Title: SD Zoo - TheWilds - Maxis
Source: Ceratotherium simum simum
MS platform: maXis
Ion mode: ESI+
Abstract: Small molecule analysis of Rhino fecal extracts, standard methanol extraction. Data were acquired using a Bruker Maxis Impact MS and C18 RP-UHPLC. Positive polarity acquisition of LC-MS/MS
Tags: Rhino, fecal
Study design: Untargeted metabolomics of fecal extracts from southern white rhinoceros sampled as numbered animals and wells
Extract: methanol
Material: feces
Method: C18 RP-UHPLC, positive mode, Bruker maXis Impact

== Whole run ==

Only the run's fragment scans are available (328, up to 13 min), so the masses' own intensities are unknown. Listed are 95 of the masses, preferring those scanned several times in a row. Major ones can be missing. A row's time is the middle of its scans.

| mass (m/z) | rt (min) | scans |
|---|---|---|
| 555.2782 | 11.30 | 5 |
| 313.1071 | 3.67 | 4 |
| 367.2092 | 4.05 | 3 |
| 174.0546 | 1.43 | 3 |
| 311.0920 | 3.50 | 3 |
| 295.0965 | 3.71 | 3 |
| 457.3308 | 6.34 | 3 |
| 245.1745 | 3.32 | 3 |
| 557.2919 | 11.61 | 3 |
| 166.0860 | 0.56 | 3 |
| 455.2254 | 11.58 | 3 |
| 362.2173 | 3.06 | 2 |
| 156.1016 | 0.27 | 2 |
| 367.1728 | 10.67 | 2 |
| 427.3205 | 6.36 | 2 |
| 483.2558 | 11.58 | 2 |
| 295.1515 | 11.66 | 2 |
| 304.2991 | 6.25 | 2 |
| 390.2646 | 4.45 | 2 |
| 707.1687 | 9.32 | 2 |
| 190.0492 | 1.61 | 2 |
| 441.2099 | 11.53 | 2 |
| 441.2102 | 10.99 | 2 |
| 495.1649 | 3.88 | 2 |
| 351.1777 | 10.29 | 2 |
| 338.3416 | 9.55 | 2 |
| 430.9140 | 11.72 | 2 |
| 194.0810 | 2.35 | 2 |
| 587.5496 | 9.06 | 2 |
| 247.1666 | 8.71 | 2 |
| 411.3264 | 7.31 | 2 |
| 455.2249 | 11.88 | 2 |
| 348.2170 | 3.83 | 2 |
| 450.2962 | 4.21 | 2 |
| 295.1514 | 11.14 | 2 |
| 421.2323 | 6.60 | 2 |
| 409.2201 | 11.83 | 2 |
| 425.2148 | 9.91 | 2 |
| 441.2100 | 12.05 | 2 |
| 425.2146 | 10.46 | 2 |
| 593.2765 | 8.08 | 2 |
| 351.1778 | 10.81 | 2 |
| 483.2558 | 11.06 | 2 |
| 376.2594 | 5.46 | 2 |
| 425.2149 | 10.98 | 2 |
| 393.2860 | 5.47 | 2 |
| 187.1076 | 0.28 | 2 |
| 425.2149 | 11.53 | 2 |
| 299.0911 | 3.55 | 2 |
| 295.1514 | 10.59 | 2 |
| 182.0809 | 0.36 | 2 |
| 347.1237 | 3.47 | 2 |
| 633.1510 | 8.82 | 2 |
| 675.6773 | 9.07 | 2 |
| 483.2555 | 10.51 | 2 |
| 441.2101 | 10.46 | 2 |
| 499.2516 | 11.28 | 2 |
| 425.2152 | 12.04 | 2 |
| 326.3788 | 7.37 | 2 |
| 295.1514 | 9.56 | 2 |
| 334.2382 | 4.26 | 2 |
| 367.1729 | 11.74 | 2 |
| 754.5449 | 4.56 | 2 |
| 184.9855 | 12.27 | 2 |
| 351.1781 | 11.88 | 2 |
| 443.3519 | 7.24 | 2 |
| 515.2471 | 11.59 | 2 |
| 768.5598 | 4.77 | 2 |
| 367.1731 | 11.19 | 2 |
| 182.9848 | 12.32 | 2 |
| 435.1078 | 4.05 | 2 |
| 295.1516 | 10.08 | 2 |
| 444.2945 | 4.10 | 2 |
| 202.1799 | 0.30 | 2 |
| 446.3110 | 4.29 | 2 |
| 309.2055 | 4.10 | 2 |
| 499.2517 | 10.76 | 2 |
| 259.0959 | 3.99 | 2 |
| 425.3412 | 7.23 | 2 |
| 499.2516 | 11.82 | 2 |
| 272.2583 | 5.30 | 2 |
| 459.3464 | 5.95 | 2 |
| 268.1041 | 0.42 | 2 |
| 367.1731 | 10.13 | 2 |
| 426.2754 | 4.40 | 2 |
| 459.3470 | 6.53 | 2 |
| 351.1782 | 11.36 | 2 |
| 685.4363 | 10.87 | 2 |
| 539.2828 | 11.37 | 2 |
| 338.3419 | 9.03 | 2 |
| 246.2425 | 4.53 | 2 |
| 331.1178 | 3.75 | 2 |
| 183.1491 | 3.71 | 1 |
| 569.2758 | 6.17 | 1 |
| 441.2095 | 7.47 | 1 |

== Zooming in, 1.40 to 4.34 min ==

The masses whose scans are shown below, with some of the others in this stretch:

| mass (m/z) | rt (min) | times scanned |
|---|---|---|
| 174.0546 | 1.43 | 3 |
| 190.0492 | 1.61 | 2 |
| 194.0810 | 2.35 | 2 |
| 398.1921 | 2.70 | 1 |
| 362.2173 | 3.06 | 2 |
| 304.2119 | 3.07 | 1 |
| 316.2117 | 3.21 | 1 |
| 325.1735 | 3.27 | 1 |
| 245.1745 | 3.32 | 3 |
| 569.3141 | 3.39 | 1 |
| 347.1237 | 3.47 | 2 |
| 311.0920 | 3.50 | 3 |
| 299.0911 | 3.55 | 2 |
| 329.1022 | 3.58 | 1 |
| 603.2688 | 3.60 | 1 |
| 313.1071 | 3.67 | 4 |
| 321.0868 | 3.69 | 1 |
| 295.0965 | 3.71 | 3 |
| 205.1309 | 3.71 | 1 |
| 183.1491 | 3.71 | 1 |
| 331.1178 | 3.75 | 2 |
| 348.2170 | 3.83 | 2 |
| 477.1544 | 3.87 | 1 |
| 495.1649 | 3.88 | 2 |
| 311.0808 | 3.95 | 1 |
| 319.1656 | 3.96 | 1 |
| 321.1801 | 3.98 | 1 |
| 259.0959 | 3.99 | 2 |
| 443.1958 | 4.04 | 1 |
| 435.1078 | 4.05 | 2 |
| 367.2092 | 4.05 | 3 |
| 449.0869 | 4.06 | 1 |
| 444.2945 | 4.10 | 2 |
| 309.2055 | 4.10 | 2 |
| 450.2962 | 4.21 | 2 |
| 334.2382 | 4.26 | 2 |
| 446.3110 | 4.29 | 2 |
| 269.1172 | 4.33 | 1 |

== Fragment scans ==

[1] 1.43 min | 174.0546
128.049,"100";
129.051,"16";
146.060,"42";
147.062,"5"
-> [M+H]+ of C10H7NO2; best candidate, uncertain: 2-quinolinecarboxylic acid, O=C(O)c1ccc2ccccc2n1.
Peak assignments:
- 128.049 = C9H6N+ (CH2O2 lost)
- 146.060 = C9H8NO+ (CO lost)
Structure candidates for C10H7NO2 [M+H]+, most likely first:
- 2-quinolinecarboxylic acid, O=C(O)c1ccc2ccccc2n1 (0.64)
- other (0.36)

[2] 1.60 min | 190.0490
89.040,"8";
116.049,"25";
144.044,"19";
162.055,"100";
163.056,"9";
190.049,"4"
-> Tentatively Kynurenic acid, O=C(O)c1cc(=O)c2ccccc2[nH]1 or a related isomer (C10H7NO3, [M+H]+). Class: Quinolines and derivatives.
Peak assignments:
- 116.049 = C8H6N+ (C2H2O3 lost)
- 144.044 = C9H6NO+ (CH2O2 lost)
- 162.055 = C9H8NO2+ (CO lost)
- 190.049 = precursor
Structure candidates for C10H7NO3 [M+H]+, most likely first:
- Kynurenic acid, O=C(O)c1cc(=O)c2ccccc2[nH]1 (0.46)
- 8-hydroxy-2-quinolinecarboxylic acid, O=C(O)c1ccc2cccc(O)c2n1 (0.05)
- other (0.49)

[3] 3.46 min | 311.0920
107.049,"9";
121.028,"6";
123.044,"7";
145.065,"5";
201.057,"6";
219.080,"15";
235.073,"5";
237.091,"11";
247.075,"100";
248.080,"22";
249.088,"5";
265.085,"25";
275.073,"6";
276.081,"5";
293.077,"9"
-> Likely formula C18H14O5 ([M+H]+, ion C18H15O5+).
Peak assignments:
- 107.049 = C7H7O+
- 121.028 = C7H5O2+ (C11H10O3 lost)
- 145.065 = C10H9O+ (C8H6O4 lost)
- 219.080 = C16H11O+ (C2H4O4 lost)
- 237.091 = C16H13O2+ (C2H2O3 lost)
- 247.075 = C17H11O2+ (CH2O2 + H2O lost)
- 265.085 = C17H13O3+ (CH2O2 lost)

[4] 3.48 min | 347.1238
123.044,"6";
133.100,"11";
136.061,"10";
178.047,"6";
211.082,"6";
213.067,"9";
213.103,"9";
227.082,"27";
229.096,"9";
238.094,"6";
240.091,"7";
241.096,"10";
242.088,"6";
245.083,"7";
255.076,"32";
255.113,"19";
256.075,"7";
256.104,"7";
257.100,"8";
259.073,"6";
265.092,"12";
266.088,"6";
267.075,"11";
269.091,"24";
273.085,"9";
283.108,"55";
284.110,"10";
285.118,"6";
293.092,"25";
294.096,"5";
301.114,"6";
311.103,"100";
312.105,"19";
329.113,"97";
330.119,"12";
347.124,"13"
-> Likely formula C17H18N2O6 ([M+H]+, ion C17H19N2O6+).
Peak assignments:
- 133.100 = C10H13+
- 136.061 = C4H10NO4+
- 213.103 = C13H13N2O+ (C4H6O5 lost)
- 229.096 = C13H13N2O2+ (C4H6O4 lost)
- 241.096 = C14H13N2O2+ (C3H6O4 lost)
- 255.076 = C14H11N2O3+ (C3H8O3 lost)
- 255.113 = C15H15N2O2+ (C2H4O4 lost)
- 293.092 = C17H13N2O3+ (3 H2O lost)
- 311.103 = C17H15N2O4+ (2 H2O lost)
- 329.113 = C17H17N2O5+ (H2O lost)
- 347.124 = precursor
Structure candidates for C17H18N2O6 [M+H]+, most likely first:
- O=Cc1cc(CCC(=O)O)c(Cc2[nH]c(C=O)cc2CCC(=O)O)[nH]1 (0.20)
- other (0.80)

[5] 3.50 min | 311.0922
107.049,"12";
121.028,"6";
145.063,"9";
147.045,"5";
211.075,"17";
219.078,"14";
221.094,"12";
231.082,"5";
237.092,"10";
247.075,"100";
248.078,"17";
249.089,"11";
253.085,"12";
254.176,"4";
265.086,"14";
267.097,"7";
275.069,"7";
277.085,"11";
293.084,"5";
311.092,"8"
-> Likely formula C18H14O5 ([M+H]+, ion C18H15O5+).
Peak assignments:
- 107.049 = C7H7O+
- 121.028 = C7H5O2+ (C11H10O3 lost)
- 211.075 = C14H11O2+ (C4H4O3 lost)
- 237.092 = C16H13O2+ (C2H2O3 lost)
- 247.075 = C17H11O2+ (CH2O2 + H2O lost)
- 253.085 = C16H13O3+ (C2H2O2 lost)
- 265.086 = C17H13O3+ (CH2O2 lost)
- 311.092 = precursor

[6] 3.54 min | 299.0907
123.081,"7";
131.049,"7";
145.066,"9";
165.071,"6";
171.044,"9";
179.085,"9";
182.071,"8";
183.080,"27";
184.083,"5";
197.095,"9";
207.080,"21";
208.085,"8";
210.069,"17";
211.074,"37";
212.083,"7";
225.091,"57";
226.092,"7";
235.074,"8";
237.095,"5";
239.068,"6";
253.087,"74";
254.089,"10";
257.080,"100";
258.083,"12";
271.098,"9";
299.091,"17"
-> Ion formula C17H15O5+; adduct and structure open. A better scan would help confirm this.
Peak assignments:
- 131.049 = C9H7O+ (C8H8O4 lost)
- 171.044 = C11H7O2+ (C6H8O3 lost)
- 179.085 = C14H11+ (C3H4O5 lost)
- 183.080 = C13H11O+ (C4H4O4 lost)
- 197.095 = C14H13O+ (C3H2O4 lost)
- 207.080 = C15H11O+ (C2H4O4 lost)
- 225.091 = C15H13O2+ (C2H2O3 lost)
- 257.080 = C15H13O4+ (C2H2O lost)
- 299.091 = precursor
Structure candidates for C17H14O5 [M+H]+, most likely first:
- Eutypoid D, O=C1OCC(Cc2ccc(O)cc2)=C1c1cc(O)cc(O)c1 (0.15)
- O=C1C=C(c2ccc(O)cc2O)C(Cc2ccc(O)cc2)O1 (0.06)
- O=C1OC(Cc2ccc(O)cc2)C(c2ccc(O)cc2)=C1O (0.04)
- O=C1OCC(Cc2cc(O)cc(O)c2)=C1c1ccc(O)cc1 (0.04)
- Ornatipolide, O=C1Cc2ccc(cc2)Oc2cc(ccc2O)CCOC1=O (0.03)
- other (0.68)

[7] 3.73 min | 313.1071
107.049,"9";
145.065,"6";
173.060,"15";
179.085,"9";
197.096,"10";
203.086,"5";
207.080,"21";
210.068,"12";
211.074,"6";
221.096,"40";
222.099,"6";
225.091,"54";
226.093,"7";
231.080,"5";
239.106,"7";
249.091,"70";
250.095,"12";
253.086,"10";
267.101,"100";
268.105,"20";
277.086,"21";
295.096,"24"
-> Likely formula C18H16O5 ([M+H]+, ion C18H17O5+).
Peak assignments:
- 107.049 = C7H7O+
- 145.065 = C10H9O+ (C8H8O4 lost)
- 173.060 = C11H9O2+ (C7H8O3 lost)
- 179.085 = C14H11+ (C4H6O5 lost)
- 197.096 = C14H13O+ (C4H4O4 lost)
- 203.086 = C16H11+ (C2H6O5 lost)
- 207.080 = C15H11O+ (C3H6O4 lost)
- 210.068 = C14H10O2+•
- 221.096 = C16H13O+ (C2H4O4 lost)
- 225.091 = C15H13O2+ (C3H4O3 lost)
- 231.080 = C17H11O+
- 239.106 = C16H15O2+ (C2H2O3 lost)
- 249.091 = C17H13O2+ (CH2O2 + H2O lost)
- 253.086 = C16H13O3+ (C2H4O2 lost)
- 267.101 = C17H15O3+ (CH2O2 lost)
- 295.096 = C18H15O4+ (H2O lost)

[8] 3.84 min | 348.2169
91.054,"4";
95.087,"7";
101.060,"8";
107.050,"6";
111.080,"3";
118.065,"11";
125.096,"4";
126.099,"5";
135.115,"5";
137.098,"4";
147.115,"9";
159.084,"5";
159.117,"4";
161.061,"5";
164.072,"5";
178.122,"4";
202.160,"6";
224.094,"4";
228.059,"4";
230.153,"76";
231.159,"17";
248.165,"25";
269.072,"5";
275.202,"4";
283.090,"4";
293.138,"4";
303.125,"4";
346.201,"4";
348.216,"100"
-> Ion formula C20H30NO4+; adduct and structure open. A better scan would help confirm this.
Peak assignments:
- 91.054 = C7H7+
- 101.060 = C5H9O2+
- 111.080 = C7H11O+
- 118.065 = C8H8N+
- 125.096 = C8H13O+
- 159.117 = C12H15+ (C8H15NO4 lost)
- 178.122 = C11H16NO+ (C9H14O3 lost)
- 230.153 = C15H20NO+ (C5H10O3 lost)
- 348.216 = precursor

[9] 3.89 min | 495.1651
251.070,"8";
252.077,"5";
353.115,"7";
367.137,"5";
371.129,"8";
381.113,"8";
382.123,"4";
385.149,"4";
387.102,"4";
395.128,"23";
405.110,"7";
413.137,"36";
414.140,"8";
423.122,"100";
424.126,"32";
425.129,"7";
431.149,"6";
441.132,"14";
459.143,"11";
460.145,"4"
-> Ion formula probably C27H27O9+.
Peak assignments:
- 251.070 = C16H11O3+
- 395.128 = C26H19O4+
- 405.110 = C27H17O4+
- 413.137 = C26H21O5+
- 423.122 = C27H19O5+
- 431.149 = C26H23O6+ (CH2O2 + H2O lost)
- 441.132 = C27H21O6+ (3 H2O lost)
- 459.143 = C27H23O7+ (2 H2O lost)

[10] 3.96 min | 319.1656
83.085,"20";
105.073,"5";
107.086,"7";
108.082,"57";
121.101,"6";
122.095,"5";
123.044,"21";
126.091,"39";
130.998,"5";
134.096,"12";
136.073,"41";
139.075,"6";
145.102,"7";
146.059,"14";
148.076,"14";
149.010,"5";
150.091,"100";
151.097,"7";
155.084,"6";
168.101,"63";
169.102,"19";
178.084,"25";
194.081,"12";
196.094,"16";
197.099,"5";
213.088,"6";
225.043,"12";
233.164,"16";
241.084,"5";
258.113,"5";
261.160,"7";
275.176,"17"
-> Ion formula probably C17H23N2O4+.
Peak assignments:
- 83.085 = C6H11+
- 107.086 = C8H11+
- 121.101 = C9H13+ (C8H10N2O4 lost)
- 126.091 = C7H12NO+ (C10H11NO3 lost)
- 134.096 = C9H12N+ (C8H11NO4 lost)
- 139.075 = C8H11O2+ (C9H12N2O2 lost)
- 145.102 = C11H13+ (C6H10N2O4 lost)
- 146.059 = C9H8NO+ (C8H15NO3 lost)
- 148.076 = C9H10NO+ (C8H13NO3 lost)
- 150.091 = C9H12NO+ (C8H11NO3 lost)
- 168.101 = C9H14NO2+ (C8H9NO2 lost)
- 194.081 = C10H12NO3+ (C7H11NO lost)
- 233.164 = C14H21N2O+ (C3H2O3 lost)
- 261.160 = C15H21N2O2+ (C2H2O2 lost)

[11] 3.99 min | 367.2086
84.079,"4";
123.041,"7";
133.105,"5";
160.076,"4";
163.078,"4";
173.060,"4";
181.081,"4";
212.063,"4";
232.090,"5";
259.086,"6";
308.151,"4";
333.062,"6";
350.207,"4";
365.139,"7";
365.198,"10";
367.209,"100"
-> Ion formula probably C18H32NaO6+. A better scan would help confirm this.

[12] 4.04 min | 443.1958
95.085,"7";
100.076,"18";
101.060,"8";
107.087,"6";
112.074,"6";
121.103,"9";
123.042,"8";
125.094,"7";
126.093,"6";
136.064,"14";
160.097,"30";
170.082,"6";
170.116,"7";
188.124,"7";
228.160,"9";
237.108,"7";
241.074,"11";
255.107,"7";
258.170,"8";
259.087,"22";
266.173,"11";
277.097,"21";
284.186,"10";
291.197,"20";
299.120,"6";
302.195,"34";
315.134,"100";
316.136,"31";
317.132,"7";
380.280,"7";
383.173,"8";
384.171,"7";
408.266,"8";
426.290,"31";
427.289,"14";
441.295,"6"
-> Small ions: 160.097 C7H14NO3+, 101.060 C5H9O2+, 95.085 C7H11+.

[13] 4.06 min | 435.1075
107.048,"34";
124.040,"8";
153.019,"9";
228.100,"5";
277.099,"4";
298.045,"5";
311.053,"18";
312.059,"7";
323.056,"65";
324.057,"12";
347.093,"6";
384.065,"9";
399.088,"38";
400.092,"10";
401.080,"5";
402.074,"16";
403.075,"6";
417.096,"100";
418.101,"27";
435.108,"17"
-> Likely formula C24H18O8 ([M+H]+, ion C24H19O8+).

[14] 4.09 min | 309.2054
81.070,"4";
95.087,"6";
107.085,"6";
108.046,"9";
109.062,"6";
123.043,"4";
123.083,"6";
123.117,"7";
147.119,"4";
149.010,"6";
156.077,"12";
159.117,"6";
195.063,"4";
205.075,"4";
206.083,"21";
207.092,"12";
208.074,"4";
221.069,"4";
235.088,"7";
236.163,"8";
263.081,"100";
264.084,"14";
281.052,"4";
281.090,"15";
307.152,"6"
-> Ion formula probably C18H29O4+. A better scan would help confirm this. Some main peaks are unassigned, so the spectrum may be mixed.

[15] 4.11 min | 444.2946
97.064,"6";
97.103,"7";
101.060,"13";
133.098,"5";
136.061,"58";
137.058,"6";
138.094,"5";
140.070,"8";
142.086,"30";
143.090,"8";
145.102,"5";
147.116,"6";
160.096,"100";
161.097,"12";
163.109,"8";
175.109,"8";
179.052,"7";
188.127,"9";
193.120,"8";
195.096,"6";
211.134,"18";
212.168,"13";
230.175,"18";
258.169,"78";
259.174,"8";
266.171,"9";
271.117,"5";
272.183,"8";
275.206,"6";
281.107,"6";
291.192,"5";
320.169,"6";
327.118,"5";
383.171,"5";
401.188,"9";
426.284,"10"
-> Neutral losses: H2O to 426.284. Small ions: 147.116 C11H15+, 142.086 C7H12NO2+, 140.070 C7H10NO2+, 136.061 C5H6N5+, 101.060 C5H9O2+, 97.064 C6H9O+.

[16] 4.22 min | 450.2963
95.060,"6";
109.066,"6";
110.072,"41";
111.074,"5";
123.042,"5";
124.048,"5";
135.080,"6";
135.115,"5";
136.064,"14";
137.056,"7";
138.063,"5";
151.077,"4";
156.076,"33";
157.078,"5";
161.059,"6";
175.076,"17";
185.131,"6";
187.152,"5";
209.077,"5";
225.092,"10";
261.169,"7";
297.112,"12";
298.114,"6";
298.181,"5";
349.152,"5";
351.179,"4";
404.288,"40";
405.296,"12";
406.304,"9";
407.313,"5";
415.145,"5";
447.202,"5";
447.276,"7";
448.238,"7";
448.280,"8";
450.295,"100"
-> Ion formula C24H40N3O5+; adduct and structure open.

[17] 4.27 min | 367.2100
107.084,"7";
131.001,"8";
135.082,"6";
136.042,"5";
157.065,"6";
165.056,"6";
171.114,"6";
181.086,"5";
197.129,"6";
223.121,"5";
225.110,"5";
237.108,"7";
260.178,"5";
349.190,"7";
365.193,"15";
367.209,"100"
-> Ion formula probably C18H32NaO6+. A better scan would help confirm this.

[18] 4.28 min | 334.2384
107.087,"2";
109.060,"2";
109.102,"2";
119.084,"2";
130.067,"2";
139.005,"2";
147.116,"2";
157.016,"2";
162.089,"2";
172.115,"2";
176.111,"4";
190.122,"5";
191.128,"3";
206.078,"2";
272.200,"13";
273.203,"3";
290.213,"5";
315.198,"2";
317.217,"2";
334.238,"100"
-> Ion formula C20H32NO3+; adduct and structure open. A better scan would help confirm this.

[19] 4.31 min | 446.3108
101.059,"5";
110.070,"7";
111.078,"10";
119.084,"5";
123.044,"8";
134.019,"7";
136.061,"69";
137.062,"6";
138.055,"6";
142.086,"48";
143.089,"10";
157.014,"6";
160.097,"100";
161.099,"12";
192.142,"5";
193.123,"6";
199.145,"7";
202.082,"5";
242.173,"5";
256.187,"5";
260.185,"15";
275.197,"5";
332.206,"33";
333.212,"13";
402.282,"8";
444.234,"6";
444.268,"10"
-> Small ions: 160.097 C7H14NO3+, 142.086 C7H12NO2+, 138.055 C7H8NO2+, 136.061 C5H6N5+.

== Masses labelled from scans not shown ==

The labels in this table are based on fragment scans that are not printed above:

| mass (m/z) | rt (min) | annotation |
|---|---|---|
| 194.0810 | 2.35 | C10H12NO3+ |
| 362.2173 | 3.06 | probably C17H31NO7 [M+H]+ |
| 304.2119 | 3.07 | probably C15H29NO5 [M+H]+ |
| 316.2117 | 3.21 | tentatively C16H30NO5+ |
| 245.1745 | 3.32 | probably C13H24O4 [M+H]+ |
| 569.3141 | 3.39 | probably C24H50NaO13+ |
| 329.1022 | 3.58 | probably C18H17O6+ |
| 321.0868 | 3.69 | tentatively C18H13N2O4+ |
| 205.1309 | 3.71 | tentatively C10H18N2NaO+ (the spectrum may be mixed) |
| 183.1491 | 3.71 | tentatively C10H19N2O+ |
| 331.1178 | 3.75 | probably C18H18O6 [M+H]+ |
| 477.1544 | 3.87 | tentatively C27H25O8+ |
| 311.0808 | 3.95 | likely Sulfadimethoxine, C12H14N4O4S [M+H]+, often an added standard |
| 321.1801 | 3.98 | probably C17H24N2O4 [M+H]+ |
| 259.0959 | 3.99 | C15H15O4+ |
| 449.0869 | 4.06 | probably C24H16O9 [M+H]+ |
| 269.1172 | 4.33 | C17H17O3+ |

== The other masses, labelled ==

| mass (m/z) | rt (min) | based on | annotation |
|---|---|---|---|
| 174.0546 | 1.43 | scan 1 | tentatively 2-quinolinecarboxylic acid, C10H7NO2 [M+H]+ |
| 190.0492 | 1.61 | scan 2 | tentatively Kynurenic acid or an isomer, C10H7NO3 [M+H]+ |
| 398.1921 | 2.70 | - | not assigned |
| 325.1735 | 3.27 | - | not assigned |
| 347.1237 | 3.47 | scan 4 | probably C17H18N2O6 [M+H]+ |
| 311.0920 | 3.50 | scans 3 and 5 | probably C18H14O5 [M+H]+ |
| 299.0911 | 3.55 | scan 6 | probably C17H15O5+ |
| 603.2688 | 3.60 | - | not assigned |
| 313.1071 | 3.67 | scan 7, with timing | probably [M+H-H2O]+ of the molecule that gives 331.1178 (C18H18O6) |
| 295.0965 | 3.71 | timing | probably [M+H-2H2O]+ of the molecule that gives 331.1178 (C18H18O6) |
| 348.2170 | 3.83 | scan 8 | probably C20H30NO4+ |
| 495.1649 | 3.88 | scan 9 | tentatively C27H27O9+ |
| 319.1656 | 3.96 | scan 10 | tentatively C17H23N2O4+ |
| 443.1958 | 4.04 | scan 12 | not assigned |
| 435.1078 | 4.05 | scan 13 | probably C24H18O8 [M+H]+ |
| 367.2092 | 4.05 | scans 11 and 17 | tentatively C18H32NaO6+ |
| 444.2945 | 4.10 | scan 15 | not assigned |
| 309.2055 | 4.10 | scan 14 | tentatively C18H29O4+ (the spectrum may be mixed) |
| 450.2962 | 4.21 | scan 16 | probably C24H40N3O5+ |
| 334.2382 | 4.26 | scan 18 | probably C20H32NO3+ |
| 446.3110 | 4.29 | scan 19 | not assigned |

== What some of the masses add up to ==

- At 3.75 min, 3 masses probably come from one molecule, C18H18O6: 331.1178 [M+H]+, 313.1071 [M+H-H2O]+ and 295.0965 [M+H-2H2O]+.